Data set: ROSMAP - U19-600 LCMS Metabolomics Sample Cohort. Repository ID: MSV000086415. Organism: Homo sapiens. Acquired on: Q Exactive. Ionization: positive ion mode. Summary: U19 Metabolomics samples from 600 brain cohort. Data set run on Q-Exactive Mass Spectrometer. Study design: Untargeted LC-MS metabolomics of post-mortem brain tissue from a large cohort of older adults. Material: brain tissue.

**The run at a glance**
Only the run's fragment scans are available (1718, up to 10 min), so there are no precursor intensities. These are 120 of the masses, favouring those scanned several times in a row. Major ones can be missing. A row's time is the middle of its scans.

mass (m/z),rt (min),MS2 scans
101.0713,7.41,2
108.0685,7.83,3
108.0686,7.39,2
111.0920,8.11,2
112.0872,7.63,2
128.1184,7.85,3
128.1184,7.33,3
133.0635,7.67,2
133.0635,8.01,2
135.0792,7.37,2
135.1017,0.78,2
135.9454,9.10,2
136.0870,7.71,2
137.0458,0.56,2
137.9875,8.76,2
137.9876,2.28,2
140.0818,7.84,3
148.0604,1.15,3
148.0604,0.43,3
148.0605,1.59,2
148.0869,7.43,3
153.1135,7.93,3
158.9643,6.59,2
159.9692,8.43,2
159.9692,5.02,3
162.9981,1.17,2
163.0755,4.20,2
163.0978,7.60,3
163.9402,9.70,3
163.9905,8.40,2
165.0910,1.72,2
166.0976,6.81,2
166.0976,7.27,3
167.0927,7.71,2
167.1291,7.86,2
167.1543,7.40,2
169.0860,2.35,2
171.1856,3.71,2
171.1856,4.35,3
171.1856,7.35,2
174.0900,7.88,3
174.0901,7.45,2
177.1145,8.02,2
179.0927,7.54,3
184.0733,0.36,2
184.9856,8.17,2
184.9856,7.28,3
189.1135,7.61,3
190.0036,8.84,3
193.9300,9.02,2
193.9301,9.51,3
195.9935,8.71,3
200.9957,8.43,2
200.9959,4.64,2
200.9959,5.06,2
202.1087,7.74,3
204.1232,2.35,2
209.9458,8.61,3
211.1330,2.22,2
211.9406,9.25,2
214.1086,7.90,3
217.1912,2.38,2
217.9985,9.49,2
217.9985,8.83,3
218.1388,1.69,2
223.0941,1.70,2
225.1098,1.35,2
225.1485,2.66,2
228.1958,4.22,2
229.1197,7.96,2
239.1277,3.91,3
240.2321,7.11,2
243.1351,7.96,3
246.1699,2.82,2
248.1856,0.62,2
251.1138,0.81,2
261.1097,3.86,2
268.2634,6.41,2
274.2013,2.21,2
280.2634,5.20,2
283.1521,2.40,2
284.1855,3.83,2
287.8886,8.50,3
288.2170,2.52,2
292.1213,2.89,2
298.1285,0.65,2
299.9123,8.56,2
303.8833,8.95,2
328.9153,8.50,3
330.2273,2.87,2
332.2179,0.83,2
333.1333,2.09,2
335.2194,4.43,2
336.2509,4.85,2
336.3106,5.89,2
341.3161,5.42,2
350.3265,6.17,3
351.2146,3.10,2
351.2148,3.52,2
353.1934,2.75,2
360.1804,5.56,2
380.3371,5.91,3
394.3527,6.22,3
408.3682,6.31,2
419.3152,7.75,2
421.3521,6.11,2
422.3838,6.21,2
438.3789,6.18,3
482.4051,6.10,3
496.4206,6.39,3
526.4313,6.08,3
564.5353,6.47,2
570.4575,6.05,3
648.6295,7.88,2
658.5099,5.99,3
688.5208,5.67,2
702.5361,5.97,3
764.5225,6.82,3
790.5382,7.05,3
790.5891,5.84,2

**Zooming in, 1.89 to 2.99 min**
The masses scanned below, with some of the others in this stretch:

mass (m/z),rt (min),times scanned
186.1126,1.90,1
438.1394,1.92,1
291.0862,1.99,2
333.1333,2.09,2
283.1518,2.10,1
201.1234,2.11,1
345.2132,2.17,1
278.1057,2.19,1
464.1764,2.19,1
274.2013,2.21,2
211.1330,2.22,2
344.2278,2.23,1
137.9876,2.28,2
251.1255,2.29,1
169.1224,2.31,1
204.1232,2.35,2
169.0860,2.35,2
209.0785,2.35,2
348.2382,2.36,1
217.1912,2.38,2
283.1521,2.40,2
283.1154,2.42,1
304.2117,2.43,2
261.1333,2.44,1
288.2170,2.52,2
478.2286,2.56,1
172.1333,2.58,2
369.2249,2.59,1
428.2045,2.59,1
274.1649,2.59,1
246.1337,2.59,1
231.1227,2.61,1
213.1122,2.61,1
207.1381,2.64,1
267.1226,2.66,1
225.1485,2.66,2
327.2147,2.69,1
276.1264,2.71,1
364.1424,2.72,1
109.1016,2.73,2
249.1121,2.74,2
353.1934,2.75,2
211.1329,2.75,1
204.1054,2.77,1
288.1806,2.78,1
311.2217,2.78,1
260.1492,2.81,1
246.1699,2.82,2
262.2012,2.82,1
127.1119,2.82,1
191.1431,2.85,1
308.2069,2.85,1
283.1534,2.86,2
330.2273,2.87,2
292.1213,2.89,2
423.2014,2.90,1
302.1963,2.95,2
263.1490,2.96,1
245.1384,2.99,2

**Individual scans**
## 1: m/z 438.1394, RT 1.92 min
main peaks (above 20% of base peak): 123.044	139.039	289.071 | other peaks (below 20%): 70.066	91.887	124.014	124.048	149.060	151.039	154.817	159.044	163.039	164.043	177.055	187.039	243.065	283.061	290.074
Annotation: C20H24NO10+; most likely C20H20O10 as [M+NH4]+. No structure assigned.
Peaks:
  289.071 = C15H13O6+ loss of C5H11NO4
  243.065 = C14H11O4+ loss of C6H13NO6
  187.039 = C11H7O3+
  177.055 = C10H9O3+
  163.039 = C9H7O3+
  159.044 = C10H7O2+
  151.039 = C8H7O3+
  139.039 = C7H7O3+
  123.044 = C7H7O2+

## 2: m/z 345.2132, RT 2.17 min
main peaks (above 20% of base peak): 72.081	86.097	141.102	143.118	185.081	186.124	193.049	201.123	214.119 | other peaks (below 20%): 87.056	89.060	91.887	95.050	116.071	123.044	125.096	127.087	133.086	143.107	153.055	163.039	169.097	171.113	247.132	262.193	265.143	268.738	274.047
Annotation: C15H29N4O5+; most likely C15H28N4O5 as [M+H]+. No structure assigned.
Peaks:
  247.132 = C13H17N3O2+•
  214.119 = C9H16N3O3+ loss of C6H13NO2
  201.123 = C9H17N2O3+ loss of C6H12N2O2
  186.124 = C8H16N3O2+ loss of C7H13NO3
  185.081 = C9H13O4+ loss of C6H16N4O
  171.113 = C8H15N2O2+ loss of C7H14N2O3
  169.097 = C8H13N2O2+ loss of C7H16N2O3
  163.039 = C9H7O3+
  153.055 = C8H9O3+ loss of C7H20N4O2
  143.118 = C7H15N2O+
  141.102 = C7H13N2O+
  133.086 = C6H13O3+
  127.087 = C6H11N2O+
  125.096 = C8H13O+
  123.044 = C7H7O2+
  116.071 = C5H10NO2+
  95.050 = C6H7O+
  89.060 = C4H9O2+
  87.056 = C3H7N2O+
  86.097 = C5H12N+
  72.081 = C4H10N+

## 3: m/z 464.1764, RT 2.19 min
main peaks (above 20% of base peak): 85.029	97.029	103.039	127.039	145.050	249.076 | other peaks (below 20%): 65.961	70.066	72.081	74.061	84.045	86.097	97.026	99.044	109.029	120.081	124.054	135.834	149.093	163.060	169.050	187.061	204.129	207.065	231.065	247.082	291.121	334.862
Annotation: The ion is C19H30NO12+.
Peaks:
  249.076 = C13H13O5+
  247.082 = C10H15O7+
  231.065 = C13H11O4+
  207.065 = C11H11O4+
  187.061 = C8H11O5+
  169.050 = C8H9O4+
  163.060 = C6H11O5+
  145.050 = C6H9O4+
  127.039 = C6H7O3+
  109.029 = C6H5O2+
  103.039 = C4H7O3+
  99.044 = C5H7O2+
  97.029 = C5H5O2+
  85.029 = C4H5O2+

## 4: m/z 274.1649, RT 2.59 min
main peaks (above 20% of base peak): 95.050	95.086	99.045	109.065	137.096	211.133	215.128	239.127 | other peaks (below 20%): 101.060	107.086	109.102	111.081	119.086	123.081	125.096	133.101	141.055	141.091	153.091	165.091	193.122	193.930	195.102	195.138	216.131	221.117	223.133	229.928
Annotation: C13H24NO5+; most likely C13H20O5 as [M+NH4]+. No structure assigned.
Peaks:
  239.127 = C13H19O4+ loss of H2O + NH3
  221.117 = C13H17O3+ loss of 2 H2O + NH3
  215.128 = C11H19O4+ loss of C2H5NO
  211.133 = C12H19O3+ loss of CH5NO2
  195.138 = C12H19O2+ loss of CH5NO3
  195.102 = C11H15O3+
  193.122 = C12H17O2+
  165.091 = C10H13O2+
  153.091 = C9H13O2+ loss of C4H11NO3
  141.091 = C8H13O2+ loss of C5H11NO3
  141.055 = C7H9O3+ loss of C6H15NO2
  137.096 = C9H13O+ loss of C4H11NO4
  133.101 = C10H13+
  125.096 = C8H13O+ loss of C5H11NO4
  123.081 = C8H11O+ loss of C5H13NO4
  119.086 = C9H11+
  111.081 = C7H11O+ loss of C6H13NO4
  109.102 = C8H13+ loss of C5H11NO5
  109.065 = C7H9O+ loss of C6H15NO4
  107.086 = C8H11+ loss of C5H13NO5
  101.060 = C5H9O2+ loss of C8H15NO3
  99.045 = C5H7O2+ loss of C8H17NO3
  95.086 = C7H11+ loss of C6H13NO5
  95.050 = C6H7O+ loss of C7H17NO4

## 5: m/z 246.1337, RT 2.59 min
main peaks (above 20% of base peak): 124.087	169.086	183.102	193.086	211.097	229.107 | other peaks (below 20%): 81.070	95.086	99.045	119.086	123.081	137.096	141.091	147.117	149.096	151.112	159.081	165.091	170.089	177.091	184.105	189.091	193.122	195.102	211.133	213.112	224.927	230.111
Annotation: C11H20NO5+; most likely C11H16O5 as [M+NH4]+. No structure assigned.
Peaks:
  229.107 = C11H17O5+ loss of NH3
  211.097 = C11H15O4+ loss of H2O + NH3
  193.086 = C11H13O3+ loss of 2 H2O + NH3
  183.102 = C10H15O3+ loss of CH5NO2
  169.086 = C9H13O3+ loss of C2H7NO2
  165.091 = C10H13O2+
  151.112 = C10H15O+ loss of CH5NO4
  149.096 = C10H13O+
  141.091 = C8H13O2+ loss of C3H7NO3
  137.096 = C9H13O+ loss of C2H7NO4
  123.081 = C8H11O+ loss of C3H9NO4
  119.086 = C9H11+
  99.045 = C5H7O2+ loss of C6H13NO3
  95.086 = C7H11+ loss of C4H9NO5
  81.070 = C6H9+ loss of C5H11NO5

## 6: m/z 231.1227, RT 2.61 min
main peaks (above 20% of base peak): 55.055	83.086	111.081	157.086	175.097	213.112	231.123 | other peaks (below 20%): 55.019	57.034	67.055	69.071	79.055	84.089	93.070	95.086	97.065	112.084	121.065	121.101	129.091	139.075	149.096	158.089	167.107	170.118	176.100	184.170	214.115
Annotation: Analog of Suberyl glycine (O=C(O)CCCCCCC(O)=NCC(=O)O); mass difference -0.9952, +CH -N. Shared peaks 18, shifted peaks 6. So [M+H]+ of C11H18O5. The formula is firmer than the structure.
Peaks:
  231.123 = C11H19O5+ precursor
  213.112 = C11H17O4+ loss of H2O
  175.097 = C8H15O4+ loss of C3H4O
  167.107 = C10H15O2+ loss of CH2O2 + H2O
  157.086 = C8H13O3+ loss of C3H6O2
  149.096 = C10H13O+
  139.075 = C8H11O2+ loss of C3H8O3
  129.091 = C7H13O2+ loss of C4H6O3
  121.065 = C8H9O+
  111.081 = C7H11O+ loss of C4H8O4
  97.065 = C6H9O+ loss of C5H10O4
  95.086 = C7H11+ loss of C4H8O5
  93.070 = C7H9+ loss of C4H10O5
  83.086 = C6H11+ loss of C5H8O5
  79.055 = C6H7+ loss of C5H12O5
  69.071 = C5H9+ loss of C6H10O5
  67.055 = C5H7+ loss of C6H12O5
  55.055 = C4H7+ loss of C7H12O5
  55.019 = C3H3O+ loss of C8H16O4

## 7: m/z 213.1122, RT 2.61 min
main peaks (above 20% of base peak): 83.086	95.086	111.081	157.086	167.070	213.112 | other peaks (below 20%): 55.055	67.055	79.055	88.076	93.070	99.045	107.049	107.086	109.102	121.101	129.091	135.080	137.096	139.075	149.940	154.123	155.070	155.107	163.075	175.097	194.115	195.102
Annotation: Comes out with scan 6, and the two masses fit one molecule, C11H18O5, as [M+H]+ there and [M+H-H2O]+ here. The ion is then C11H17O4+.
Peaks:
  213.112 = C11H17O4+ precursor
  195.102 = C11H15O3+ loss of H2O
  175.097 = C8H15O4+ loss of C3H2
  167.070 = C9H11O3+ loss of C2H6O
  163.075 = C10H11O2+
  157.086 = C8H13O3+ loss of C3H4O
  155.107 = C9H15O2+ loss of C2H2O2
  155.070 = C8H11O3+ loss of C3H6O
  139.075 = C8H11O2+ loss of C3H6O2
  137.096 = C9H13O+ loss of C2H4O3
  135.080 = C9H11O+ loss of C2H6O3
  129.091 = C7H13O2+ loss of C4H4O2
  121.101 = C9H13+ loss of C2H4O4
  111.081 = C7H11O+ loss of C4H6O3
  109.102 = C8H13+ loss of C3H4O4
  107.086 = C8H11+ loss of C3H6O4
  107.049 = C7H7O+ loss of C4H10O3
  99.045 = C5H7O2+ loss of C6H10O2
  95.086 = C7H11+ loss of C4H6O4
  93.070 = C7H9+ loss of C4H8O4
  83.086 = C6H11+ loss of C5H6O4
  79.055 = C6H7+ loss of C5H10O4
  67.055 = C5H7+ loss of C6H10O4
  55.055 = C4H7+ loss of C7H10O4

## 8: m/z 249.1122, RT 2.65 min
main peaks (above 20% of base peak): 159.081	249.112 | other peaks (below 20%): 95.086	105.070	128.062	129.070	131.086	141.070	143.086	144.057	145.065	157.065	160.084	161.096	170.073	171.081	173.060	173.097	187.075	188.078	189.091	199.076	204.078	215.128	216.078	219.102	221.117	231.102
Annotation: The ion is C14H17O4+.
Peaks:
  249.112 = C14H17O4+ precursor
  231.102 = C14H15O3+ loss of H2O
  221.117 = C13H17O3+ loss of CO
  219.102 = C13H15O3+ loss of CH2O
  216.078 = C13H12O3+•
  204.078 = C12H12O3+•
  199.076 = C13H11O2+
  189.091 = C12H13O2+ loss of C2H4O2
  187.075 = C12H11O2+ loss of C2H6O2
  173.097 = C12H13O+ loss of C2H4O3
  173.060 = C11H9O2+ loss of C3H8O2
  171.081 = C12H11O+ loss of C2H6O3
  170.073 = C12H10O+•
  161.096 = C11H13O+ loss of C3H4O3
  159.081 = C11H11O+ loss of C3H6O3
  157.065 = C11H9O+ loss of C3H8O3
  145.065 = C10H9O+ loss of C4H8O3
  143.086 = C11H11+ loss of C3H6O4
  141.070 = C11H9+ loss of C3H8O4
  131.086 = C10H11+ loss of C4H6O4
  129.070 = C10H9+ loss of C4H8O4
  105.070 = C8H9+ loss of C6H8O4
  95.086 = C7H11+ loss of C7H6O4

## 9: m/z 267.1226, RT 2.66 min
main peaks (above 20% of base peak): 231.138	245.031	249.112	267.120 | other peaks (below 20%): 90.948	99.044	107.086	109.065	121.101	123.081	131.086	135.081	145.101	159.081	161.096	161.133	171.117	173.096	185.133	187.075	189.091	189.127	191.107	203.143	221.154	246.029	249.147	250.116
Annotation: C14H19O5+; most likely C14H18O5 as [M+H]+. No structure assigned.
Peaks:
  267.120 = C14H19O5+ precursor
  249.112 = C14H17O4+ loss of H2O
  191.107 = C12H15O2+ loss of C2H4O3
  189.127 = C13H17O+ loss of CH2O4
  189.091 = C12H13O2+ loss of C2H6O3
  187.075 = C12H11O2+
  173.096 = C12H13O+ loss of C2H6O4
  171.117 = C13H15+ loss of CH4O5
  161.133 = C12H17+ loss of C2H2O5
  161.096 = C11H13O+ loss of C3H6O4
  159.081 = C11H11O+ loss of C3H8O4
  145.101 = C11H13+ loss of C3H6O5
  135.081 = C9H11O+ loss of C5H8O4
  131.086 = C10H11+ loss of C4H8O5
  123.081 = C8H11O+ loss of C6H8O4
  121.101 = C9H13+ loss of C5H6O5
  109.065 = C7H9O+ loss of C7H10O4
  107.086 = C8H11+ loss of C6H8O5
  99.044 = C5H7O2+ loss of C9H12O3

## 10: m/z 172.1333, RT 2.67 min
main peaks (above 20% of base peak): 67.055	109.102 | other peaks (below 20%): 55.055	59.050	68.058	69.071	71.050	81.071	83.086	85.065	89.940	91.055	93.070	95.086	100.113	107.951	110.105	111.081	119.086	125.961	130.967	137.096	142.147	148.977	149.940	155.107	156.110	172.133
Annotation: C9H18NO2+; most likely C9H14O2 as [M+NH4]+. No structure assigned.
Peaks:
  172.133 = C9H18NO2+ precursor
  155.107 = C9H15O2+ loss of NH3
  137.096 = C9H13O+ loss of H2O + NH3
  119.086 = C9H11+ loss of 2 H2O + NH3
  111.081 = C7H11O+ loss of C2H7NO
  109.102 = C8H13+ loss of CH5NO2
  95.086 = C7H11+ loss of C2H7NO2
  83.086 = C6H11+ loss of C3H7NO2
  81.071 = C6H9+ loss of C3H9NO2
  67.055 = C5H7+ loss of C4H11NO2

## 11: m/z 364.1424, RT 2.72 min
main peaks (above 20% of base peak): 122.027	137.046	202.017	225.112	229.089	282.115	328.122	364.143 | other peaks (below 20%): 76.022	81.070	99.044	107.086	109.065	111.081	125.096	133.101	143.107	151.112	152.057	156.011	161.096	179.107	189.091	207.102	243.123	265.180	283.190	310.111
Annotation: C15H26NO7S+; most likely C15H25NO7S as [M+H]+. No structure assigned. Class: Carboxylic acids and derivatives.
Peaks:
  364.143 = C15H26NO7S+ precursor
  328.122 = C15H22NO5S+ loss of 2 H2O
  310.111 = C15H20NO4S+ loss of 3 H2O
  282.115 = C14H20NO3S+
  243.123 = C12H19O5+ loss of C3H7NO2S
  229.089 = C11H17O3S+ loss of C4H9NO4
  225.112 = C12H17O4+ loss of C3H9NO3S
  207.102 = C12H15O3+
  202.017 = C7H8NO4S+ loss of C8H18O3
  189.091 = C12H13O2+
  179.107 = C11H15O2+ loss of C4H11NO5S
  161.096 = C11H13O+
  156.011 = C6H6NO2S+
  151.112 = C10H15O+
  143.107 = C8H15O2+
  133.101 = C10H13+
  125.096 = C8H13O+
  122.027 = C3H8NO2S+
  111.081 = C7H11O+
  109.065 = C7H9O+
  107.086 = C8H11+
  99.044 = C5H7O2+
  81.070 = C6H9+
  76.022 = C2H6NS+

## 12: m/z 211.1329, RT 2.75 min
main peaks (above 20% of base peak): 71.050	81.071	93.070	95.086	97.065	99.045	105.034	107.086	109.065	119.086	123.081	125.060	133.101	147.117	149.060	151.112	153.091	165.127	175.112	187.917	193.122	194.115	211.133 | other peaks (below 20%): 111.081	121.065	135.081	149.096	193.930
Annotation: The ion is C12H19O3+.
Peaks:
  211.133 = C12H19O3+ precursor
  193.122 = C12H17O2+ loss of H2O
  175.112 = C12H15O+ loss of 2 H2O
  165.127 = C11H17O+ loss of CH2O2
  153.091 = C9H13O2+ loss of C3H6O
  151.112 = C10H15O+ loss of C2H4O2
  149.096 = C10H13O+ loss of C2H6O2
  149.060 = C9H9O2+
  147.117 = C11H15+ loss of CH2O2 + H2O
  135.081 = C9H11O+ loss of C3H8O2
  133.101 = C10H13+ loss of C2H6O3
  125.060 = C7H9O2+ loss of C5H10O
  123.081 = C8H11O+ loss of C4H8O2
  121.065 = C8H9O+ loss of C4H10O2
  119.086 = C9H11+ loss of C3H8O3
  111.081 = C7H11O+ loss of C5H8O2
  109.065 = C7H9O+ loss of C5H10O2
  107.086 = C8H11+ loss of C4H8O3
  105.034 = C7H5O+
  99.045 = C5H7O2+ loss of C7H12O
  97.065 = C6H9O+ loss of C6H10O2
  95.086 = C7H11+ loss of C5H8O3
  93.070 = C7H9+ loss of C5H10O3
  81.071 = C6H9+ loss of C6H10O3
  71.050 = C4H7O+ loss of C8H12O2

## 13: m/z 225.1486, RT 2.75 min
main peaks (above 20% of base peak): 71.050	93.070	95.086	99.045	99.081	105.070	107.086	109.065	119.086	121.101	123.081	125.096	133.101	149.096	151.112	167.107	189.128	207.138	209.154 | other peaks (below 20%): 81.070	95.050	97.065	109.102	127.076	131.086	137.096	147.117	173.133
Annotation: The ion is C13H21O3+.
Peaks:
  207.138 = C13H19O2+ loss of H2O
  189.128 = C13H17O+ loss of 2 H2O
  167.107 = C10H15O2+ loss of C3H6O
  151.112 = C10H15O+ loss of C3H6O2
  149.096 = C10H13O+ loss of C3H8O2
  147.117 = C11H15+ loss of C2H6O3
  137.096 = C9H13O+ loss of C4H8O2
  133.101 = C10H13+ loss of C3H8O3
  131.086 = C10H11+
  127.076 = C7H11O2+ loss of C6H10O
  125.096 = C8H13O+ loss of C5H8O2
  123.081 = C8H11O+ loss of C5H10O2
  121.101 = C9H13+ loss of C4H8O3
  119.086 = C9H11+ loss of C4H10O3
  109.102 = C8H13+ loss of C5H8O3
  109.065 = C7H9O+ loss of C6H12O2
  107.086 = C8H11+ loss of C5H10O3
  105.070 = C8H9+ loss of C5H12O3
  99.081 = C6H11O+ loss of C7H10O2
  99.045 = C5H7O2+ loss of C8H14O
  97.065 = C6H9O+ loss of C7H12O2
  95.086 = C7H11+ loss of C6H10O3
  95.050 = C6H7O+ loss of C7H14O2
  93.070 = C7H9+ loss of C6H12O3
  81.070 = C6H9+ loss of C7H12O3
  71.050 = C4H7O+ loss of C9H14O2

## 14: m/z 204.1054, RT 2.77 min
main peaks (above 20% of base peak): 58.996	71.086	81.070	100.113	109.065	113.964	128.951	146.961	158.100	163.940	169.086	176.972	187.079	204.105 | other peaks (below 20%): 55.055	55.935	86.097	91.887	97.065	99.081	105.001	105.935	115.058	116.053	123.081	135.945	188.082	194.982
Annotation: C9H18NO2S+; most likely C9H17NO2S as [M+H]+. No structure assigned. Class: Carboxylic acids and derivatives.
Peaks:
  204.105 = C9H18NO2S+ precursor
  187.079 = C9H15O2S+ loss of NH3
  158.100 = C8H16NS+ loss of CH2O2
  123.081 = C8H11O+
  116.053 = C5H10NS+ loss of C4H8O2
  115.058 = C6H11S+ loss of C3H7NO2
  109.065 = C7H9O+
  105.001 = C3H5O2S+ loss of C6H13N
  100.113 = C6H14N+ loss of C3H4O2S
  99.081 = C6H11O+ loss of C3H7NOS
  97.065 = C6H9O+ loss of C3H9NOS
  86.097 = C5H12N+ loss of C4H6O2S
  81.070 = C6H9+ loss of C3H9NO2S
  71.086 = C5H11+ loss of C4H7NO2S
  58.996 = C2H3S+ loss of C7H15NO2
  55.055 = C4H7+ loss of C5H11NO2S
Ranked candidates for C9H17NO2S [M+H]+:
  0.23 2-pentyl-1,3-thiazolidine-4-carboxylic acid, CCCCCC1NC(C(=O)O)CS1
  0.19 2-pentan-2-yl-1,3-thiazolidine-4-carboxylic acid, CCCC(C)C1NC(C(=O)O)CS1
  0.58 something else

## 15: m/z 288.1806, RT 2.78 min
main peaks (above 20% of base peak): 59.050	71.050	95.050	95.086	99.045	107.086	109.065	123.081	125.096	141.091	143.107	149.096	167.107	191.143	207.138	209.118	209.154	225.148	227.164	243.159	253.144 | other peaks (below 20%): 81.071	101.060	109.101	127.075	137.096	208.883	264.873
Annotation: The ion is C14H26NO5+.
Peaks:
  253.144 = C14H21O4+ loss of H2O + NH3
  243.159 = C13H23O4+ loss of CH3NO
  227.164 = C13H23O3+ loss of CH3NO2
  225.148 = C13H21O3+ loss of CH5NO2
  209.154 = C13H21O2+ loss of CH5NO3
  209.118 = C12H17O3+
  207.138 = C13H19O2+
  191.143 = C13H19O+
  167.107 = C10H15O2+ loss of C4H11NO3
  149.096 = C10H13O+
  143.107 = C8H15O2+ loss of C6H11NO3
  141.091 = C8H13O2+ loss of C6H13NO3
  137.096 = C9H13O+ loss of C5H13NO4
  127.075 = C7H11O2+ loss of C7H15NO3
  125.096 = C8H13O+ loss of C6H13NO4
  123.081 = C8H11O+ loss of C6H15NO4
  109.101 = C8H13+ loss of C6H13NO5
  109.065 = C7H9O+ loss of C7H17NO4
  107.086 = C8H11+ loss of C6H15NO5
  101.060 = C5H9O2+ loss of C9H17NO3
  99.045 = C5H7O2+ loss of C9H19NO3
  95.086 = C7H11+ loss of C7H15NO5
  95.050 = C6H7O+ loss of C8H19NO4
  81.071 = C6H9+
  71.050 = C4H7O+
  59.050 = C3H7O+

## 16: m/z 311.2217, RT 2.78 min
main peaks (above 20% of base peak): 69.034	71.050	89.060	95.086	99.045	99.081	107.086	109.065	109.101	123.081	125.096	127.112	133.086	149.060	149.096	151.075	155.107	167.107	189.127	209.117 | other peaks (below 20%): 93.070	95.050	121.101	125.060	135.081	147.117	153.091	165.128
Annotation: C18H31O4+; most likely C18H30O4 as [M+H]+. No structure assigned.
Peaks:
  209.117 = C12H17O3+ loss of C6H14O
  167.107 = C10H15O2+ loss of C8H16O2
  165.128 = C11H17O+ loss of C7H14O3
  155.107 = C9H15O2+ loss of C9H16O2
  153.091 = C9H13O2+ loss of C9H18O2
  151.075 = C9H11O2+ loss of C9H20O2
  149.096 = C10H13O+ loss of C8H18O3
  149.060 = C9H9O2+
  147.117 = C11H15+ loss of C7H16O4
  135.081 = C9H11O+ loss of C9H20O3
  127.112 = C8H15O+ loss of C10H16O3
  125.096 = C8H13O+ loss of C10H18O3
  125.060 = C7H9O2+ loss of C11H22O2
  123.081 = C8H11O+ loss of C10H20O3
  121.101 = C9H13+ loss of C9H18O4
  109.101 = C8H13+
  109.065 = C7H9O+
  107.086 = C8H11+
  99.081 = C6H11O+
  99.045 = C5H7O2+
  95.086 = C7H11+
  95.050 = C6H7O+
  93.070 = C7H9+
  71.050 = C4H7O+
  69.034 = C4H5O+

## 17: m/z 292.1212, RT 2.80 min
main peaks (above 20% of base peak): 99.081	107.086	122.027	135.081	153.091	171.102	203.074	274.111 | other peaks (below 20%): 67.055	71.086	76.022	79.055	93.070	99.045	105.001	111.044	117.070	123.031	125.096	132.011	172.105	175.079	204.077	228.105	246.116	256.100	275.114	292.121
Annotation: C12H22NO5S+; most likely C12H21NO5S as [M+H]+. No structure assigned. Class: Carboxylic acids and derivatives.
Peaks:
  292.121 = C12H22NO5S+ precursor
  274.111 = C12H20NO4S+ loss of H2O
  256.100 = C12H18NO3S+ loss of 2 H2O
  228.105 = C11H18NO2S+ loss of CH2O2 + H2O
  203.074 = C9H15O3S+ loss of C3H7NO2
  175.079 = C8H15O2S+ loss of C4H7NO3
  171.102 = C9H15O3+ loss of C3H7NO2S
  153.091 = C9H13O2+ loss of C3H9NO3S
  135.081 = C9H11O+
  132.011 = C4H6NO2S+ loss of C8H16O3
  125.096 = C8H13O+ loss of C4H9NO4S
  122.027 = C3H8NO2S+ loss of C9H14O3
  117.070 = C9H9+
  111.044 = C6H7O2+ loss of C6H15NO3S
  107.086 = C8H11+ loss of C4H11NO5S
  105.001 = C3H5O2S+ loss of C9H17NO3
  99.081 = C6H11O+ loss of C6H11NO4S
  99.045 = C5H7O2+ loss of C7H15NO3S
  93.070 = C7H9+ loss of C5H13NO5S
  79.055 = C6H7+
  76.022 = C2H6NS+
  71.086 = C5H11+
  67.055 = C5H7+

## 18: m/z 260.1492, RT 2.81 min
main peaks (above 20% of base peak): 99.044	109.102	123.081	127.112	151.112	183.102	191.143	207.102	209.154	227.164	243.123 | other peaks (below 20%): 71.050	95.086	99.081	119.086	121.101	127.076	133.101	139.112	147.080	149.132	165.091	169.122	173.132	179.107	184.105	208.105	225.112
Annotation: C12H22NO5+; most likely C12H18O5 as [M+NH4]+. No structure assigned.
Peaks:
  243.123 = C12H19O5+ loss of NH3
  225.112 = C12H17O4+ loss of H2O + NH3
  207.102 = C12H15O3+ loss of 2 H2O + NH3
  183.102 = C10H15O3+ loss of C2H7NO2
  179.107 = C11H15O2+
  169.122 = C10H17O2+ loss of C2H5NO3
  165.091 = C10H13O2+
  151.112 = C10H15O+ loss of C2H7NO4
  149.132 = C11H17+ loss of CH5NO5
  147.080 = C10H11O+
  139.112 = C9H15O+ loss of C3H7NO4
  133.101 = C10H13+
  127.112 = C8H15O+ loss of C4H7NO4
  127.076 = C7H11O2+ loss of C5H11NO3
  123.081 = C8H11O+ loss of C4H11NO4
  121.101 = C9H13+ loss of C3H9NO5
  119.086 = C9H11+
  109.102 = C8H13+ loss of C4H9NO5
  99.081 = C6H11O+ loss of C6H11NO4
  99.044 = C5H7O2+ loss of C7H15NO3
  95.086 = C7H11+ loss of C5H11NO5
  71.050 = C4H7O+ loss of C8H15NO4

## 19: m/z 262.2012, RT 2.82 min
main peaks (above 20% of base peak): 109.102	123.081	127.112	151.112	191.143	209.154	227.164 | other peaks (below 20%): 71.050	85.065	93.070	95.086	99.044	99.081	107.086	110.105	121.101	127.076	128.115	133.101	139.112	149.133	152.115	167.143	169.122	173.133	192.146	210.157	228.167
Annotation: C13H28NO4+; most likely C13H24O4 as [M+NH4]+. No structure assigned.
Peaks:
  227.164 = C13H23O3+ loss of H2O + NH3
  209.154 = C13H21O2+ loss of 2 H2O + NH3
  191.143 = C13H19O+
  173.133 = C13H17+
  169.122 = C10H17O2+
  167.143 = C11H19O+
  151.112 = C10H15O+
  149.133 = C11H17+
  139.112 = C9H15O+
  133.101 = C10H13+
  127.112 = C8H15O+ loss of C5H13NO3
  127.076 = C7H11O2+
  123.081 = C8H11O+
  121.101 = C9H13+
  109.102 = C8H13+
  107.086 = C8H11+
  99.081 = C6H11O+ loss of C7H17NO3
  99.044 = C5H7O2+
  95.086 = C7H11+
  93.070 = C7H9+
  85.065 = C5H9O+ loss of C8H19NO3
  71.050 = C4H7O+ loss of C9H21NO3
Ranked candidates for C13H24O4 [M+NH4]+:
  0.11 CC(=O)CCC(O)C1(C)CCC(C(C)(C)O)O1
  0.89 something else

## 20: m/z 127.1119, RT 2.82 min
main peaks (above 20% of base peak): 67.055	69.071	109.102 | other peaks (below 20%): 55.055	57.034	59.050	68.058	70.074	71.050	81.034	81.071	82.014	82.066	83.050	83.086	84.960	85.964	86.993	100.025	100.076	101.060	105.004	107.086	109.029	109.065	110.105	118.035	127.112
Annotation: The ion is C8H15O+.
Peaks:
  127.112 = C8H15O+ precursor
  109.102 = C8H13+ loss of H2O
  83.050 = C5H7O+ loss of C3H8
  81.071 = C6H9+ loss of C2H6O
  71.050 = C4H7O+ loss of C4H8
  69.071 = C5H9+ loss of C3H6O
  67.055 = C5H7+ loss of C3H8O
Ranked candidates for C8H14O [M+H]+:
  0.32 sulcatone, CC(=O)CCC=C(C)C
  0.05 5-Octen-2-one, CCC=CCCC(C)=O
  0.05 5-Methyl-5-hepten-2-one, CC=C(C)CCC(C)=O
  0.58 something else

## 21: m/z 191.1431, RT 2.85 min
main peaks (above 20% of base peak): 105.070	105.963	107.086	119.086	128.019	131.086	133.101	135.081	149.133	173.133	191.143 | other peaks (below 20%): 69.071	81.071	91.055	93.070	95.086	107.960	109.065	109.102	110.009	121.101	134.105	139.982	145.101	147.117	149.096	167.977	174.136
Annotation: The ion is C13H19O+.
Peaks:
  191.143 = C13H19O+ precursor
  173.133 = C13H17+ loss of H2O
  149.133 = C11H17+ loss of C2H2O
  149.096 = C10H13O+ loss of C3H6
  147.117 = C11H15+ loss of C2H4O
  145.101 = C11H13+ loss of C2H6O
  135.081 = C9H11O+ loss of C4H8
  133.101 = C10H13+ loss of C3H6O
  131.086 = C10H11+ loss of C3H8O
  121.101 = C9H13+ loss of C4H6O
  119.086 = C9H11+ loss of C4H8O
  109.102 = C8H13+ loss of C5H6O
  109.065 = C7H9O+ loss of C6H10
  107.086 = C8H11+ loss of C5H8O
  105.070 = C8H9+ loss of C5H10O
  95.086 = C7H11+ loss of C6H8O
  93.070 = C7H9+ loss of C6H10O
  91.055 = C7H7+ loss of C6H12O
  81.071 = C6H9+ loss of C7H10O
  69.071 = C5H9+ loss of C8H10O

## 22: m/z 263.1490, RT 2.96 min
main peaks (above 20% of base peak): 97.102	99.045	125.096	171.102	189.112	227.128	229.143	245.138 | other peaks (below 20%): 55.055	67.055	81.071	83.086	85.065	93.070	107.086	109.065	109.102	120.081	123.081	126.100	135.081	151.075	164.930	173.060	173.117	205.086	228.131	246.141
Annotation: Formula C12H22O6 ([M+H]+), rings plus double bonds: 2. No structure assigned.
Peaks:
  245.138 = C12H21O5+ loss of H2O
  227.128 = C12H19O4+ loss of 2 H2O
  189.112 = C9H17O4+ loss of C3H6O2
  173.117 = C9H17O3+ loss of C3H6O3
  171.102 = C9H15O3+ loss of C3H8O3
  151.075 = C9H11O2+
  135.081 = C9H11O+
  125.096 = C8H13O+ loss of C4H10O5
  123.081 = C8H11O+
  109.102 = C8H13+ loss of C4H10O6
  109.065 = C7H9O+
  107.086 = C8H11+
  99.045 = C5H7O2+ loss of C7H16O4
  97.102 = C7H13+ loss of C5H10O6
  93.070 = C7H9+
  85.065 = C5H9O+ loss of C7H14O5
  83.086 = C6H11+ loss of C6H12O6
  81.071 = C6H9+ loss of C6H14O6
  67.055 = C5H7+ loss of C7H16O6
  55.055 = C4H7+

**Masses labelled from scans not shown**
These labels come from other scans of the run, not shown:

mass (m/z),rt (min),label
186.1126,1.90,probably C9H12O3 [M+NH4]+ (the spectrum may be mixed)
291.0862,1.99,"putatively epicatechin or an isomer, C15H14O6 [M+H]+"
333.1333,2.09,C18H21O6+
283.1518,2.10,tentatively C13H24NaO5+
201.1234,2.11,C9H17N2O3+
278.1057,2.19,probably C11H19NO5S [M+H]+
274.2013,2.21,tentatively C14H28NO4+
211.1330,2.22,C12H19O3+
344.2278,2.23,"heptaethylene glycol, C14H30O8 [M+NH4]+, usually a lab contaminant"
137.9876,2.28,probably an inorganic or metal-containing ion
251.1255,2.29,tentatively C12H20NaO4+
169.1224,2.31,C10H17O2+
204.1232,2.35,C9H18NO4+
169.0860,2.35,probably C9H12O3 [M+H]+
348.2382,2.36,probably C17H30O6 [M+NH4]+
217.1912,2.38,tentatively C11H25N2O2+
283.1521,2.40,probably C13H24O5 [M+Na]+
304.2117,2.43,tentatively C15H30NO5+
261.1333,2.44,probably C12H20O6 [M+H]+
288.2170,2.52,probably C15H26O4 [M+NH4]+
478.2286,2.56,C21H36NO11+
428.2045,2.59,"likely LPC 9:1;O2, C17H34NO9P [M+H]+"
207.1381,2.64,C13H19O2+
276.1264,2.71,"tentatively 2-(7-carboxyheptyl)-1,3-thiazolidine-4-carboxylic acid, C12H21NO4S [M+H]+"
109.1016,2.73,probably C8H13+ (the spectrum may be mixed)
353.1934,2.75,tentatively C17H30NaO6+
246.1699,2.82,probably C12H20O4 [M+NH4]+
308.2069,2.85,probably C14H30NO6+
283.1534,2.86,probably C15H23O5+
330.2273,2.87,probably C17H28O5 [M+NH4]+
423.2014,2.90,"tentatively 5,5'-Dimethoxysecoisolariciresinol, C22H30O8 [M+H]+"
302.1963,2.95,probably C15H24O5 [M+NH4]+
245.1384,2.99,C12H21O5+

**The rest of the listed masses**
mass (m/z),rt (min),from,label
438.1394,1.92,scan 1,probably C20H20O10 [M+NH4]+
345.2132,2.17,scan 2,probably C15H28N4O5 [M+H]+
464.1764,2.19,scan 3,C19H30NO12+
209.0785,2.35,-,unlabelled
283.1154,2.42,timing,probably [M+Na]+ of the molecule that gives 261.1333 (C12H20O6)
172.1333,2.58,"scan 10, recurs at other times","probably C9H14O2 [M+NH4]+ (perhaps background, or a peak's tail)"
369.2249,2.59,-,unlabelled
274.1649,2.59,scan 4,probably C13H20O5 [M+NH4]+
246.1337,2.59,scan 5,probably C11H16O5 [M+NH4]+
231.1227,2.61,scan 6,probably C11H18O5 [M+H]+
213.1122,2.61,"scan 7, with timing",probably [M+H-H2O]+ of the molecule that gives 231.1227 (C11H18O5)
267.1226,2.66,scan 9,probably C14H18O5 [M+H]+
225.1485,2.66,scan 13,C13H21O3+
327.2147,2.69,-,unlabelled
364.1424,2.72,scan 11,probably C15H25NO7S [M+H]+
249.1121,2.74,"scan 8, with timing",probably [M+H-H2O]+ of the molecule that gives 267.1226 (C14H18O5)
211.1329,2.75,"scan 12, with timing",probably [M+H-H2O]+ of the molecule that gives 246.1699 (C12H20O4)
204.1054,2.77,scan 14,probably C9H17NO2S [M+H]+
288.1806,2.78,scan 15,C14H26NO5+
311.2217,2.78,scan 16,probably C18H30O4 [M+H]+
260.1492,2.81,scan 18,probably C12H18O5 [M+NH4]+
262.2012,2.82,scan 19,probably C13H24O4 [M+NH4]+
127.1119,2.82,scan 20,C8H15O+
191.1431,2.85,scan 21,C13H19O+
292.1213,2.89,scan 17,probably C12H21NO5S [M+H]+
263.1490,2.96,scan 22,probably C12H22O6 [M+H]+

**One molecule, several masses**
- At 2.44 min, 2 masses probably come from one molecule, C12H20O6: 261.1333 [M+H]+ and 283.1154 [M+Na]+.
- At 2.61 min, 2 masses probably come from one molecule, C11H18O5: 231.1227 [M+H]+ and 213.1122 [M+H-H2O]+.
- At 2.66 min, 2 masses probably come from one molecule, C14H18O5: 267.1226 [M+H]+ and 249.1121 [M+H-H2O]+.
- At 2.82 min, 2 masses probably come from one molecule, C12H20O4: 246.1699 [M+NH4]+ and 211.1329 [M+H-H2O]+.